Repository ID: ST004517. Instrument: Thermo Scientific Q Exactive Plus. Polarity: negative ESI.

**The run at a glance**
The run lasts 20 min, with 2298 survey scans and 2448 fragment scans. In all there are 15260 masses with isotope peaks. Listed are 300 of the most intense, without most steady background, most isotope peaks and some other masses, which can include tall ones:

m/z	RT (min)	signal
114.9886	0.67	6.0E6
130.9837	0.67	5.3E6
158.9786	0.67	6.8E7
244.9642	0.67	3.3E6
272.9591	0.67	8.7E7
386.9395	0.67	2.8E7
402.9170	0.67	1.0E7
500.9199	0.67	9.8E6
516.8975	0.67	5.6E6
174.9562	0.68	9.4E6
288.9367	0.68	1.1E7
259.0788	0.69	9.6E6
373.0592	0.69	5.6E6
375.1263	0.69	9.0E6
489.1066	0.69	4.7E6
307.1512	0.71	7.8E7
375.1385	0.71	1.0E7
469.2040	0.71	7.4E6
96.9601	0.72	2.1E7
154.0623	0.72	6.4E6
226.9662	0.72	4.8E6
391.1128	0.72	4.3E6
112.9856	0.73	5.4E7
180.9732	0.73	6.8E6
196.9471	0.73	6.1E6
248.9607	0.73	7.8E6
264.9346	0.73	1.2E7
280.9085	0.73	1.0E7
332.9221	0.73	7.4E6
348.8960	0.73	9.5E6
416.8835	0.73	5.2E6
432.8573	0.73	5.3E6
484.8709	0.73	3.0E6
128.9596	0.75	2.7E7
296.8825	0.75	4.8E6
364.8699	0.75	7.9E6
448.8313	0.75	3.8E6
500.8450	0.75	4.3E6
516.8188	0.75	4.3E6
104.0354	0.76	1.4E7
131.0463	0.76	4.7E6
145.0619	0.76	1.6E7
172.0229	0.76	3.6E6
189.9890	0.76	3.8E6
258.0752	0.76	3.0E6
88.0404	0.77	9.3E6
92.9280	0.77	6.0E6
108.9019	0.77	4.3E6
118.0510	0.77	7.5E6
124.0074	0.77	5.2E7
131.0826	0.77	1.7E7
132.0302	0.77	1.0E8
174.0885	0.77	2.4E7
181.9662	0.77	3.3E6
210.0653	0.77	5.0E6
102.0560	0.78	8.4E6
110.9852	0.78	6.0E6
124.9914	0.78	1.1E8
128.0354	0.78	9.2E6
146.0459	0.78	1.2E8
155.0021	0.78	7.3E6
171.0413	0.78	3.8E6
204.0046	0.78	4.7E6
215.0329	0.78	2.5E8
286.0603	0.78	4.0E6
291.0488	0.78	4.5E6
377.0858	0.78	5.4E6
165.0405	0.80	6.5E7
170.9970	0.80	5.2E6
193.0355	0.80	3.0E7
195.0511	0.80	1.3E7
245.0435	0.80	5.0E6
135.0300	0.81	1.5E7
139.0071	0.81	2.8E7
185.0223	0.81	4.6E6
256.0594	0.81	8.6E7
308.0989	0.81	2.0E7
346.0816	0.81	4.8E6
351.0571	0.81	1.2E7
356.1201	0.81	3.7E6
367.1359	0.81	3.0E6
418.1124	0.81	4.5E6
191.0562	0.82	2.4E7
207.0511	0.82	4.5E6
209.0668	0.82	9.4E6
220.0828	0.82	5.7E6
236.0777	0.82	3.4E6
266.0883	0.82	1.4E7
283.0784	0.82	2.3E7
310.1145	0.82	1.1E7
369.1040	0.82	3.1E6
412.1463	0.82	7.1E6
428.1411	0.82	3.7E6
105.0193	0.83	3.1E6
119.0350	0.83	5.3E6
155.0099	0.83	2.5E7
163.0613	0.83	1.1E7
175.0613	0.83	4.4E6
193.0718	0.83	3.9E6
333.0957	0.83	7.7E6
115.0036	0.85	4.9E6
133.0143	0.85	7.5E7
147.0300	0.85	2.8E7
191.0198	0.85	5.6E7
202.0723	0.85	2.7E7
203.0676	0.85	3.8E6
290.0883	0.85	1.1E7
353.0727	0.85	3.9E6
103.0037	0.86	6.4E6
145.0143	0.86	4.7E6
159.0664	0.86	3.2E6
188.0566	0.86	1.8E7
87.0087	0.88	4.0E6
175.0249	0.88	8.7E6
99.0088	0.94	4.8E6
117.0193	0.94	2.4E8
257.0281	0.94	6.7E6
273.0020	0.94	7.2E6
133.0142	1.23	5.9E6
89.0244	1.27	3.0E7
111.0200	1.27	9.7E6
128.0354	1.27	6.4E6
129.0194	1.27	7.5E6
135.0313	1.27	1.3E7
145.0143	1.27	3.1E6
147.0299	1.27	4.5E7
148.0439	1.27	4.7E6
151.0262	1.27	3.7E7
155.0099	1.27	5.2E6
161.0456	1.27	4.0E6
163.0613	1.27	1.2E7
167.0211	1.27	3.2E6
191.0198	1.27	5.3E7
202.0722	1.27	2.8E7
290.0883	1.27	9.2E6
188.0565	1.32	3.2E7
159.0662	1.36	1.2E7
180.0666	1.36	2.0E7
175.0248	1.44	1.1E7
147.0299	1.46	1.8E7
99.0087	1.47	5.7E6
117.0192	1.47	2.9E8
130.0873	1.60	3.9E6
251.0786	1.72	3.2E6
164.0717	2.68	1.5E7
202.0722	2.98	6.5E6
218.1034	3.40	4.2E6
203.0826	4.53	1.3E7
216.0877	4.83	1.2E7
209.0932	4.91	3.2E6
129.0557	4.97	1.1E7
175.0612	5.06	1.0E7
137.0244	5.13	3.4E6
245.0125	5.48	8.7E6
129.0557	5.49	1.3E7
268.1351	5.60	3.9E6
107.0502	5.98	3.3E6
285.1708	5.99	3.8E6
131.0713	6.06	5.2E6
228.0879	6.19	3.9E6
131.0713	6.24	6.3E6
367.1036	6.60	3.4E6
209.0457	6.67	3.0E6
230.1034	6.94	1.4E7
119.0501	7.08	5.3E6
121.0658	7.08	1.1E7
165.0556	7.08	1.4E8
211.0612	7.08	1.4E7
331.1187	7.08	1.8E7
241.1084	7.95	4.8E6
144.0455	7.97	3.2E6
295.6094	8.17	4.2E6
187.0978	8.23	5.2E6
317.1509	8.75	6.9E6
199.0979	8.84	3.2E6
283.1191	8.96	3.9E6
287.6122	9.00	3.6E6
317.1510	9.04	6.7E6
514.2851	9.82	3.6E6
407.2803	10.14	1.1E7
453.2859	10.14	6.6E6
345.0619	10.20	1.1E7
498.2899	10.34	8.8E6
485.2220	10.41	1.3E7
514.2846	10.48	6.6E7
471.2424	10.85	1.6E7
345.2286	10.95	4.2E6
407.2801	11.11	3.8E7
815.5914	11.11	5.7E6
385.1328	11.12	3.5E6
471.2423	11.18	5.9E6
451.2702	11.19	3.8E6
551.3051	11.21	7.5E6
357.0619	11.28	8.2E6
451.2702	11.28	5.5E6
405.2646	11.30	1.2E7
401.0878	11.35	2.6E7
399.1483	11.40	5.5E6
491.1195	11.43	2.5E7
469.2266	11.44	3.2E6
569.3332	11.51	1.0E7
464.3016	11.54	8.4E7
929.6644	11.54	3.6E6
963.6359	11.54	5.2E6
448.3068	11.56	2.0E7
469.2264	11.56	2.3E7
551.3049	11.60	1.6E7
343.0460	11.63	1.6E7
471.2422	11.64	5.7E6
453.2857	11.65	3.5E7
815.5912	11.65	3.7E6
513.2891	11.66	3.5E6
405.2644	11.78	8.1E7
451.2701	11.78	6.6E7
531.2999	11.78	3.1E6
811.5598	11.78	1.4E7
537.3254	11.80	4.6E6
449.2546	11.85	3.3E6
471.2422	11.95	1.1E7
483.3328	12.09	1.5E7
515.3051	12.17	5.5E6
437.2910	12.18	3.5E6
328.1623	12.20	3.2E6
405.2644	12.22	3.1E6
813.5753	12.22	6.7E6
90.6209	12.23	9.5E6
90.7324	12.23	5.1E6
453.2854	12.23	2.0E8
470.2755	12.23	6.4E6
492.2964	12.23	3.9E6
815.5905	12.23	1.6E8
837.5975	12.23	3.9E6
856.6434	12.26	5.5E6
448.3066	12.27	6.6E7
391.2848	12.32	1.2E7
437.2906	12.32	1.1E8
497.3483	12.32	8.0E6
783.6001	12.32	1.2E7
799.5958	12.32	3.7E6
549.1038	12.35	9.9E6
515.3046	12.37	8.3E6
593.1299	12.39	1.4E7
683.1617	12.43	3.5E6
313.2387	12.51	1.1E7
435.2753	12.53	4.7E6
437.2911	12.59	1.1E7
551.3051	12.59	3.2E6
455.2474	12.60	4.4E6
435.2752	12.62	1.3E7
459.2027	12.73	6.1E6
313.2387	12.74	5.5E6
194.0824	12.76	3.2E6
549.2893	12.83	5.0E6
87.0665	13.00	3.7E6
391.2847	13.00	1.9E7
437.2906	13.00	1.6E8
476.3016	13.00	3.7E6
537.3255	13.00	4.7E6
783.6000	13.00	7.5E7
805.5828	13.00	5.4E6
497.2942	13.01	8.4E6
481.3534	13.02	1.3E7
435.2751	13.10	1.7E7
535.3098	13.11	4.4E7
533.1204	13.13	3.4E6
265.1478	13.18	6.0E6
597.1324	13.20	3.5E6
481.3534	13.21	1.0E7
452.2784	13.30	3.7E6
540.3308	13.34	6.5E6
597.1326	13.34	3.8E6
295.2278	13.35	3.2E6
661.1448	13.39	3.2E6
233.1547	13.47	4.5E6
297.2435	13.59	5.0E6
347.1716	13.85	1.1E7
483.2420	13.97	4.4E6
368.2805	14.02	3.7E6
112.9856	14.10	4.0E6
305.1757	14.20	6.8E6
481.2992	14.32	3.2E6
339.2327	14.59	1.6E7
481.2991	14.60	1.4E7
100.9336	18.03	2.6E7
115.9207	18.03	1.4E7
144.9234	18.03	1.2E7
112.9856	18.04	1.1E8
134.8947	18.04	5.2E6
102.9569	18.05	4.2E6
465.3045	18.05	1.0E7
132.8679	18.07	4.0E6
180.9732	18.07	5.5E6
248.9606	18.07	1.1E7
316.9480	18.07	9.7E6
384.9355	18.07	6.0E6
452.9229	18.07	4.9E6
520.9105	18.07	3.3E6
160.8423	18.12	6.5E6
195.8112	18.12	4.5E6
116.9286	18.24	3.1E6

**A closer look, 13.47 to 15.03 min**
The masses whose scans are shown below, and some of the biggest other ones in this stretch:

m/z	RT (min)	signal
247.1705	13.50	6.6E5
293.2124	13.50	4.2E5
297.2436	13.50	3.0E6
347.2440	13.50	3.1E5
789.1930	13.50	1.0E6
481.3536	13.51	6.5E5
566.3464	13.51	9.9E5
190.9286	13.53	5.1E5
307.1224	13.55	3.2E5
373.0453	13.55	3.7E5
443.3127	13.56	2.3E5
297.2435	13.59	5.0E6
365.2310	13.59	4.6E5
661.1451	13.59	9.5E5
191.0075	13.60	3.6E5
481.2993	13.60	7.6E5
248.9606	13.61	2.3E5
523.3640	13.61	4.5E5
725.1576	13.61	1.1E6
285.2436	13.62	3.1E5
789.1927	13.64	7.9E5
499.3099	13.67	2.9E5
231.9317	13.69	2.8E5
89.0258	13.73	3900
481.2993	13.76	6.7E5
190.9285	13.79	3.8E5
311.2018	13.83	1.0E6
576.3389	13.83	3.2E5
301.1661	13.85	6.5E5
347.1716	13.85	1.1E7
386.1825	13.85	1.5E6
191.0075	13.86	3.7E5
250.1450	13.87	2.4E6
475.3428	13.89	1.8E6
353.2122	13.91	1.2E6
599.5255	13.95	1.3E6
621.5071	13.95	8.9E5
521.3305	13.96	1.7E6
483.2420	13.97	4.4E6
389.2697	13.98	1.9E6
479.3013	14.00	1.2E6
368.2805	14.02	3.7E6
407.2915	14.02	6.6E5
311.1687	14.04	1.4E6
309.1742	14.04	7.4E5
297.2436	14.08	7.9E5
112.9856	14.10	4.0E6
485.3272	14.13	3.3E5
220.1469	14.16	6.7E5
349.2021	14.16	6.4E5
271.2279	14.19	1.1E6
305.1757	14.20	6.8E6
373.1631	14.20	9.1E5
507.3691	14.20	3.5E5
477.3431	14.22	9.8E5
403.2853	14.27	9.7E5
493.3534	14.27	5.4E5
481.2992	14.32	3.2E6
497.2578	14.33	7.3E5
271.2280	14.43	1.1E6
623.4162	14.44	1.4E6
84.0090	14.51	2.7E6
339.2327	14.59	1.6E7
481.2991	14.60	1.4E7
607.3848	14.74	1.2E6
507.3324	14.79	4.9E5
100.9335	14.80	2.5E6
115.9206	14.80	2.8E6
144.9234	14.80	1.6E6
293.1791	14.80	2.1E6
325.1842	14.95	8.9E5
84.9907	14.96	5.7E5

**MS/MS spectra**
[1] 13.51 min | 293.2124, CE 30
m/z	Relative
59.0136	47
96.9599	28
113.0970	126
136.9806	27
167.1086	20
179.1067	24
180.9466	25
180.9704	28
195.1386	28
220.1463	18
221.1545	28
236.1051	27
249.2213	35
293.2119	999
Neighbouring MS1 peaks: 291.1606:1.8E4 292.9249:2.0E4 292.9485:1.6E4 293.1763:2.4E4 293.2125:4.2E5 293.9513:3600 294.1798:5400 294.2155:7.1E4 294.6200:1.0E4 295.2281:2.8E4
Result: Probably FA 18:3;O, C18H30O3, as [M-H]-. A better scan would help confirm this.
Peak assignments: 293.2119 C18H29O3- precursor | 249.2213 C17H29O- | 221.1545 C14H21O2- | 220.1463 C14H20O2-• | 195.1386 C12H19O2- | 179.1067 C11H15O2- | 167.1086 C10H15O2- | 113.0970 C7H13O- | 59.0136 C2H3O2-

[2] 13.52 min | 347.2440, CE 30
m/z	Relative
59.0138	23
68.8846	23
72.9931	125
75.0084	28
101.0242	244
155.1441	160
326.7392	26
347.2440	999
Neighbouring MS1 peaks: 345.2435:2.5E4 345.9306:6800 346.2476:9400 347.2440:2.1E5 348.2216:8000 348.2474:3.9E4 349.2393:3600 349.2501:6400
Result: Likely 2-[2-[2-(2-decoxyethoxy)ethoxy]ethoxy]acetic acid, CCCCCCCCCCOCCOCCOCCOCC(=O)O or a close isomer (C18H36O6, [M-H]-).
Peak assignments: 347.2440 C18H35O6- precursor | 155.1441 C10H19O- | 101.0242 C4H5O3- | 75.0084 C2H3O3- | 72.9931 C2HO3- | 59.0138 C2H3O2-

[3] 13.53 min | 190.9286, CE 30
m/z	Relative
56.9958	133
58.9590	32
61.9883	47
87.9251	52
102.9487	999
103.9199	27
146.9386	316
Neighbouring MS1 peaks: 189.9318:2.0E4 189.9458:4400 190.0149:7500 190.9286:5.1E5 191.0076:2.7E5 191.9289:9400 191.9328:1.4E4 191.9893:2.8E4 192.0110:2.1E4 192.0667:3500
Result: Likely inorganic or metal-containing ion.

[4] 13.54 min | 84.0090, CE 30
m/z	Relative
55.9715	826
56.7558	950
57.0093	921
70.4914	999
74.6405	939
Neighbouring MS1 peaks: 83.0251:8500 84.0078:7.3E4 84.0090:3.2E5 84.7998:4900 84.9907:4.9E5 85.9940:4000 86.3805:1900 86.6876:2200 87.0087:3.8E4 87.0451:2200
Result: Ion formula probably C3H2NO2-. Possibly formed in the source. Much of the strong signal is not assigned to this ion.

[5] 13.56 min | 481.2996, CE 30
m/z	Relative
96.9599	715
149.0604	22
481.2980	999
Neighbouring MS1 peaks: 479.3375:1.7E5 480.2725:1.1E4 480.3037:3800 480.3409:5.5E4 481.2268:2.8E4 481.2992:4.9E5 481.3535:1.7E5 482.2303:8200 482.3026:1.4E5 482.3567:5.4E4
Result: [M-H]- of C27H46O5S; a weak lead is larsucosterol, CC(CCCC(C)(C)O)C1CCC2C3CC=C4CC(OS(=O)(=O)O)CCC4(C)C3CCC12C or something close to it.
Peak assignments: 481.2980 C27H45O5S- precursor | 96.9599 HO4S-
Ranked candidates for C27H46O5S [M-H]-: larsucosterol, CC(CCCC(C)(C)O)C1CCC2C3CC=C4CC(OS(=O)(=O)O)CCC4(C)C3CCC12C: 45% | CC(C)CCCC(C)C1CCC2C3CC4OC45CC(OS(=O)(=O)O)CCC5(C)C3CCC12C: 7% | hydroxycholesterol 3-sulfate, CC(C)C(O)CCC(C)C1CCC2C3CC=C4CC(OS(=O)(=O)O)CCC4(C)C3CCC12C: 5% | hydroxycholesterol 24-sulfate, CC(C)C(CCC(C)C1CCC2C3CC=C4CC(O)CCC4(C)C3CCC12C)OS(=O)(=O)O: 4% | CC(C)CCCC(C)C1CCC2C3C(O)C=C4CC(OS(=O)(=O)O)CCC4(C)C3CCC12C: 4% | not listed: 35%

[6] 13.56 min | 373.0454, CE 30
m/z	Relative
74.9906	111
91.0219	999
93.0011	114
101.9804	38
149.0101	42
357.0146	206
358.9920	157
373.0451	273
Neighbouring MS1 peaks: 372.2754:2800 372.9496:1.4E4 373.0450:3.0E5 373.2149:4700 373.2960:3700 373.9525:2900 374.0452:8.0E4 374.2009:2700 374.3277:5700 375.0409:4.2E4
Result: Formula candidates: C14H18N2O4PS2- 0.17.

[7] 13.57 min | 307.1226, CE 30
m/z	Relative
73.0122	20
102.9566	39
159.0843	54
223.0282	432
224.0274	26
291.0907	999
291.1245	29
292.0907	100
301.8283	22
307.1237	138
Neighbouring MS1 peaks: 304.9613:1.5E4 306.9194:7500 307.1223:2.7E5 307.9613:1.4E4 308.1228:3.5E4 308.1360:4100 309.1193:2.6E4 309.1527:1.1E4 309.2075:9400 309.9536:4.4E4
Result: Formula candidates: C13H23O6S- 0.83. The first would be C13H24O6S as [M-H]-. If C13H23O6S-: peaks explained: 291.0907 C12H19O6S-, 223.0282 C7H11O6S-, 159.0843 C8H15OS-.

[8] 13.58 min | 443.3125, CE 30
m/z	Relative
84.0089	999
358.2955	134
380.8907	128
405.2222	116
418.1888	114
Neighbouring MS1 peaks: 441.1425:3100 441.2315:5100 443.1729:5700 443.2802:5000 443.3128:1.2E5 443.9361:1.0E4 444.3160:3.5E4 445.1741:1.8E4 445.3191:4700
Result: Formula candidates: C23H43N2O6- 0.63. The first would be C23H44N2O6 as [M-H]-. If C23H43N2O6-: assigned product ions: 358.2955 C20H40NO4-, 84.0089 C3H2NO2-.

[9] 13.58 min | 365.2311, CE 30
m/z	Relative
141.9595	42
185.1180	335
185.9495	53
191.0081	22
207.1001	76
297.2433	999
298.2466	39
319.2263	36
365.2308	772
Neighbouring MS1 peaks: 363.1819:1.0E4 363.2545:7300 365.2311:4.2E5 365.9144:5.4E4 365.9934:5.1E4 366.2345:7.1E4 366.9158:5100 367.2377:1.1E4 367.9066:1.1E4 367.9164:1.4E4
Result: A weak lead: FA 18:1;O, C18H34O3, [M-H+HCOONa]-. This ion alone may not settle the call.
Peak assignments: 365.2308 C19H34NaO5- precursor | 297.2433 C18H33O3- | 207.1001 C10H16NaO3- | 185.1180 C10H17O3-

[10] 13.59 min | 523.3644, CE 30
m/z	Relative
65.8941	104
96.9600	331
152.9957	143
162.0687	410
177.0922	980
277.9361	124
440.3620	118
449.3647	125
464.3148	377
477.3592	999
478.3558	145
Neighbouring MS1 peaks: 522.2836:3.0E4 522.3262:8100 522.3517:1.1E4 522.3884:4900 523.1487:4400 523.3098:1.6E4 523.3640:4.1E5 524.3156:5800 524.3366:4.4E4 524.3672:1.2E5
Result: Formula candidates: C31H47N4O3- 0.09. Neutral losses: CH2O2 to 477.3592.

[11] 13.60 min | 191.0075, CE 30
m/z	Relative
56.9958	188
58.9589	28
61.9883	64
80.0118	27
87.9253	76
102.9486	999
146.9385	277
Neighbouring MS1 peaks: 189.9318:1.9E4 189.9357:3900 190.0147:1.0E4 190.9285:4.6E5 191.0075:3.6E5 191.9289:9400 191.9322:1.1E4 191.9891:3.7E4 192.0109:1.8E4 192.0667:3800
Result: The ion is C6H4N2NaO4-. This ion alone may not settle the call. Much of the strong signal is not assigned to this ion. The spectrum may be mixed.

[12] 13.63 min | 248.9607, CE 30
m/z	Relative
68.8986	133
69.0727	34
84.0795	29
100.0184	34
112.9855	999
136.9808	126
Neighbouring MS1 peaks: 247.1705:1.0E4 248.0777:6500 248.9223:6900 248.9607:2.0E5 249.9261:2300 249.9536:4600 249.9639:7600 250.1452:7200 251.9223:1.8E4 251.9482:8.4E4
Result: Likely inorganic or metal-containing ion.

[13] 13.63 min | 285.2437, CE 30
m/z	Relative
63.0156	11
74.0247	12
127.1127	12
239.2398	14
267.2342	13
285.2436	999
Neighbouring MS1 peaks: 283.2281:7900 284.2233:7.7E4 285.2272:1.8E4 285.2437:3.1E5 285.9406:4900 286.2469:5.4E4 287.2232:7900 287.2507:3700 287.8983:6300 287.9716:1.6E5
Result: The ion is C17H33O3-.

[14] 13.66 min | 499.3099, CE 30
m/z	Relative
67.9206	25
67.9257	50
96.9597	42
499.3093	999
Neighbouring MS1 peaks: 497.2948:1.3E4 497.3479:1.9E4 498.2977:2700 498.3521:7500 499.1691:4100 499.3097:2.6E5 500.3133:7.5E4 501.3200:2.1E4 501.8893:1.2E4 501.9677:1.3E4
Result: Ion formula probably C27H47O6S-. This ion alone may not settle the call.

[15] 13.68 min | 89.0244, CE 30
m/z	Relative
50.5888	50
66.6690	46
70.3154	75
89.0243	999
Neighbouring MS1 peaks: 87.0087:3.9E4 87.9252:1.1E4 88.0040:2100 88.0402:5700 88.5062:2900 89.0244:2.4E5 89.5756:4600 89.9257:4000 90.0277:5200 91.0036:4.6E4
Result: The ion is C3H5O3-. A better scan would help confirm this.

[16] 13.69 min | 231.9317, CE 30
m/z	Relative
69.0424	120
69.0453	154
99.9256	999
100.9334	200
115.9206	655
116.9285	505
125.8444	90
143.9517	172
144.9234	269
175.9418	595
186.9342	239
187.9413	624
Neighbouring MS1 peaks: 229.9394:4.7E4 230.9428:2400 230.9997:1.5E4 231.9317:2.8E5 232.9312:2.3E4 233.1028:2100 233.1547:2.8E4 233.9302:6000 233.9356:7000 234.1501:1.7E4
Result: Likely inorganic or metal-containing ion.

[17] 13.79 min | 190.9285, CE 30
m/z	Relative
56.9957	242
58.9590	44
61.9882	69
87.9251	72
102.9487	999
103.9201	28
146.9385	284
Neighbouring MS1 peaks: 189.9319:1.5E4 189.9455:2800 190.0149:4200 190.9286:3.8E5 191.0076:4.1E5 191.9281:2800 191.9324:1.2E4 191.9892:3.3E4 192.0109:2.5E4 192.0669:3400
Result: Likely inorganic or metal-containing ion. The spectrum may be mixed.

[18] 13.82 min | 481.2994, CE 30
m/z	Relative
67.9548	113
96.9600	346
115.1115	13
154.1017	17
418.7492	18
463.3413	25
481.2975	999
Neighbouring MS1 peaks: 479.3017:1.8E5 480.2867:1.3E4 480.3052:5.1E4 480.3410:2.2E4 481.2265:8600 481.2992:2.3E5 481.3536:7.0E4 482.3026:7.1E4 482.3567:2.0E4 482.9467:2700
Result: Ion C27H45O5S-, likely [M-H]- of C27H46O5S; structure open.
Peak assignments: 481.2975 C27H45O5S- precursor | 96.9600 HO4S-
Ranked candidates for C27H46O5S [M-H]-: larsucosterol, CC(CCCC(C)(C)O)C1CCC2C3CC=C4CC(OS(=O)(=O)O)CCC4(C)C3CCC12C: 44% | hydroxycholesterol 3-sulfate, CC(C)C(O)CCC(C)C1CCC2C3CC=C4CC(OS(=O)(=O)O)CCC4(C)C3CCC12C: 7% | hydroxycholesterol 24-sulfate, CC(C)C(CCC(C)C1CCC2C3CC=C4CC(O)CCC4(C)C3CCC12C)OS(=O)(=O)O: 5% | 26-hydroxycholesterol 3-sulfate, CC(CO)CCCC(C)C1CCC2C3CC=C4CC(OS(=O)(=O)O)CCC4(C)C3CCC12C: 3% | not listed: 41%

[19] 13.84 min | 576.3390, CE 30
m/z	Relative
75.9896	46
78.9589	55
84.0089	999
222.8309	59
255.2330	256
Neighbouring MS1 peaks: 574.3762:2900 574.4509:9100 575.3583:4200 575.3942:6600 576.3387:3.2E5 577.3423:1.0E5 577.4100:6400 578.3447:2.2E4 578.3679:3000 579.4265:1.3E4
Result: Formula candidates: C28H50NO11- 0.89. If C28H50NO11-: peaks explained: 255.2330 C16H31O2-, 84.0089 C3H2NO2-.

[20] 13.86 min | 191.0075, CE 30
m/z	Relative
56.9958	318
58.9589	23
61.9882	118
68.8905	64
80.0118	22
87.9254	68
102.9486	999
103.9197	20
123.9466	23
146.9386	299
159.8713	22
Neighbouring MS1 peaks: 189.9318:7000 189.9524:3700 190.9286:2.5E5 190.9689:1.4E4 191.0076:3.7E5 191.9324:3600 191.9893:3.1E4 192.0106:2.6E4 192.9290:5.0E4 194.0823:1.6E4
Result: Ion formula probably C6H4N2NaO4-. This ion alone may not settle the call. Much of the strong signal is not assigned to this ion.

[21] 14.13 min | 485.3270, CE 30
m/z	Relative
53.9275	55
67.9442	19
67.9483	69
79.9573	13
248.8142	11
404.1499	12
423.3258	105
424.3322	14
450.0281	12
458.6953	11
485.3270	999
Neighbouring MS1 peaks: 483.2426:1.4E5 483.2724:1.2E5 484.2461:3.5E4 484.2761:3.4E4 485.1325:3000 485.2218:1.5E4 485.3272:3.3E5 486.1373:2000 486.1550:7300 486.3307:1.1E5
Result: Ion formula probably C30H45O5-.

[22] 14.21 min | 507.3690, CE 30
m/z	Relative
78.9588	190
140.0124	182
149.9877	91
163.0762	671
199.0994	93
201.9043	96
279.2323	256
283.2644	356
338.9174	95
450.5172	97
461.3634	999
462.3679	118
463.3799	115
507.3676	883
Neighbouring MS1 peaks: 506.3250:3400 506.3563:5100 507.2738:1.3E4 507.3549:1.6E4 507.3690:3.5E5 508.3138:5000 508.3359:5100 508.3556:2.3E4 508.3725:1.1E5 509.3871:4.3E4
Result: The ion is C30H51O6-.
Peak assignments: 507.3676 C30H51O6- precursor | 463.3799 C29H51O4- | 461.3634 C29H49O4- | 283.2644 C18H35O2- | 279.2323 C18H31O2- | 163.0762 C10H11O2- | 140.0124 C6H4O4-•

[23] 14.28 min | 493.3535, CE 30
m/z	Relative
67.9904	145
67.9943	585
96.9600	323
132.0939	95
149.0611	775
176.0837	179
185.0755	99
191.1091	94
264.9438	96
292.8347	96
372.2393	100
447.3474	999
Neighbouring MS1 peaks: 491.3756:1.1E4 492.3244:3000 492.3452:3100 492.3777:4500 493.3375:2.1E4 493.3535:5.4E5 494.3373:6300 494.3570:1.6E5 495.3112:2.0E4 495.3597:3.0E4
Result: The ion is C29H49O6-.
Peak assignments: 447.3474 C28H47O4- | 176.0837 C11H12O2-• | 149.0611 C9H9O2- | 67.9904 C3O2-•

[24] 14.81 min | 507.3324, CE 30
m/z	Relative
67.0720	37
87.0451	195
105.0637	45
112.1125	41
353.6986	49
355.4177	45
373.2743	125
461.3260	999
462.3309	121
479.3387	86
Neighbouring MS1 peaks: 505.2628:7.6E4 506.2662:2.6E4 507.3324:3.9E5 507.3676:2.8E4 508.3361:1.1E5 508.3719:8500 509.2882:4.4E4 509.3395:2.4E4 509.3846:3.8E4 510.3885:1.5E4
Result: Ion formula probably C29H47O7-.
Peak assignments: 479.3387 C28H47O6- | 461.3260 C28H45O5- | 373.2743 C24H37O3- | 87.0451 C4H7O2-

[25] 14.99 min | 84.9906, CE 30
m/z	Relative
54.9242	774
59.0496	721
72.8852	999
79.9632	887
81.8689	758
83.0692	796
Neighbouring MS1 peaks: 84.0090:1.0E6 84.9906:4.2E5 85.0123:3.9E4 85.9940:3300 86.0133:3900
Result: Likely inorganic or metal-containing ion.

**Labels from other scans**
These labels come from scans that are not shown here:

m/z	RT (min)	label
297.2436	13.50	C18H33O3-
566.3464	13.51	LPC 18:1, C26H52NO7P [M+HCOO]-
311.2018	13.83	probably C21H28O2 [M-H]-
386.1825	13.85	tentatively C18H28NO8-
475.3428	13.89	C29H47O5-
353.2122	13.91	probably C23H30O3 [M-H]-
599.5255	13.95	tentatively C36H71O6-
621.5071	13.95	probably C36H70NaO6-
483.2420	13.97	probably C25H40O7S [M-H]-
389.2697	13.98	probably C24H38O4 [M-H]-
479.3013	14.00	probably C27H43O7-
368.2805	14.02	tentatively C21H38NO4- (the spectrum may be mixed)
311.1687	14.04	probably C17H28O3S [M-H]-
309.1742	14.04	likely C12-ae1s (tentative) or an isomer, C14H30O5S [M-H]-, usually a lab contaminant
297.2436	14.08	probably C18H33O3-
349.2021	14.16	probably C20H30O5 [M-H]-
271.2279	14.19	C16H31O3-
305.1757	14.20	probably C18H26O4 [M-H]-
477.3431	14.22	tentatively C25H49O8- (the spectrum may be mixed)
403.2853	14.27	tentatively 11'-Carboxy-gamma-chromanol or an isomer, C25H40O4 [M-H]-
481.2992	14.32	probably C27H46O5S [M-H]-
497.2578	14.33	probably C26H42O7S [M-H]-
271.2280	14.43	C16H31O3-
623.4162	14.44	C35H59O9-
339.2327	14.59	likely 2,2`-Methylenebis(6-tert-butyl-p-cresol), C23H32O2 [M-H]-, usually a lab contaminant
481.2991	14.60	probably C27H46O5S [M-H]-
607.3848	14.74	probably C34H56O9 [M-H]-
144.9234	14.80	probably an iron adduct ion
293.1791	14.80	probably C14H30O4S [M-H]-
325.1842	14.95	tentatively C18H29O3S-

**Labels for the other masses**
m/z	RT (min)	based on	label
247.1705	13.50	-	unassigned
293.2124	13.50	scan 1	likely FA 18:3;O, C18H30O3 [M-H]-
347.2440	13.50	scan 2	likely 2-[2-[2-(2-decoxyethoxy)ethoxy]ethoxy]acetic acid or an isomer, C18H36O6 [M-H]-, usually a lab contaminant
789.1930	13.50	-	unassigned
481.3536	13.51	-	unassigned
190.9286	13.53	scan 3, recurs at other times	probably an inorganic or metal-containing ion (perhaps background, or a peak's tail)
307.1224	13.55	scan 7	unassigned
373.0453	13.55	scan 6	unassigned
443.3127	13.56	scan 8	unassigned
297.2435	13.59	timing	probably [M-H]- of the molecule that gives 365.2310 (tentatively FA 18:1;O)
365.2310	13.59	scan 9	tentatively FA 18:1;O, C18H34O3 [M-H+HCOONa]-
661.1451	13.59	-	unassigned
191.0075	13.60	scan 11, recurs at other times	probably C6H4N2NaO4- (the spectrum may be mixed) (perhaps background, or a peak's tail)
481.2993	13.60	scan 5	tentatively larsucosterol or an isomer, C27H46O5S [M-H]-
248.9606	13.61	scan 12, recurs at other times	probably an inorganic or metal-containing ion (perhaps background, or a peak's tail)
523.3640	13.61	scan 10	unassigned
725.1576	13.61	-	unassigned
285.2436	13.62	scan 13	probably C17H33O3-
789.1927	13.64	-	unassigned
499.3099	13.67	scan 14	tentatively C27H47O6S-
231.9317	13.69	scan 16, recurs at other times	probably an inorganic or metal-containing ion (perhaps background, or a peak's tail)
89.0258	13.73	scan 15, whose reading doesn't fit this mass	unassigned
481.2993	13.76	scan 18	probably C27H46O5S [M-H]-
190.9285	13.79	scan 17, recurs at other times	probably an inorganic or metal-containing ion (perhaps background, or a peak's tail)
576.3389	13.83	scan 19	unassigned
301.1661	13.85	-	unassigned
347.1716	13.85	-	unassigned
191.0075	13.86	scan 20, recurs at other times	tentatively C6H4N2NaO4- (the spectrum may be mixed) (perhaps background, or a peak's tail)
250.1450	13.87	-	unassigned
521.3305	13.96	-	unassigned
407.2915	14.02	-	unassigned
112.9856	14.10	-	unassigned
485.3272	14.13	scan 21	tentatively C30H45O5-
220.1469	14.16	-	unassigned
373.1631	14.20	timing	probably [M-H+HCOONa]- of the molecule that gives 305.1757 (C18H26O4)
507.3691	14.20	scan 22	C30H51O6-
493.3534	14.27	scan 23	C29H49O6-
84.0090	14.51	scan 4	tentatively C3H2NO2- (the spectrum may be mixed)
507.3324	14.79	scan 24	tentatively C29H47O7-
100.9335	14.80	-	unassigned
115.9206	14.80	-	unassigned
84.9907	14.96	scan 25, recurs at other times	probably an inorganic or metal-containing ion (perhaps background, or a peak's tail)

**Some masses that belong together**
- At 13.59 min, 2 masses probably come from one molecule, tentatively FA 18:1;O (C18H34O3): 365.2310 [M-H+HCOONa]- and 297.2435 [M-H]-.
- At 14.20 min, 2 masses probably come from one molecule, C18H26O4: 305.1757 [M-H]- and 373.1631 [M-H+HCOONa]-.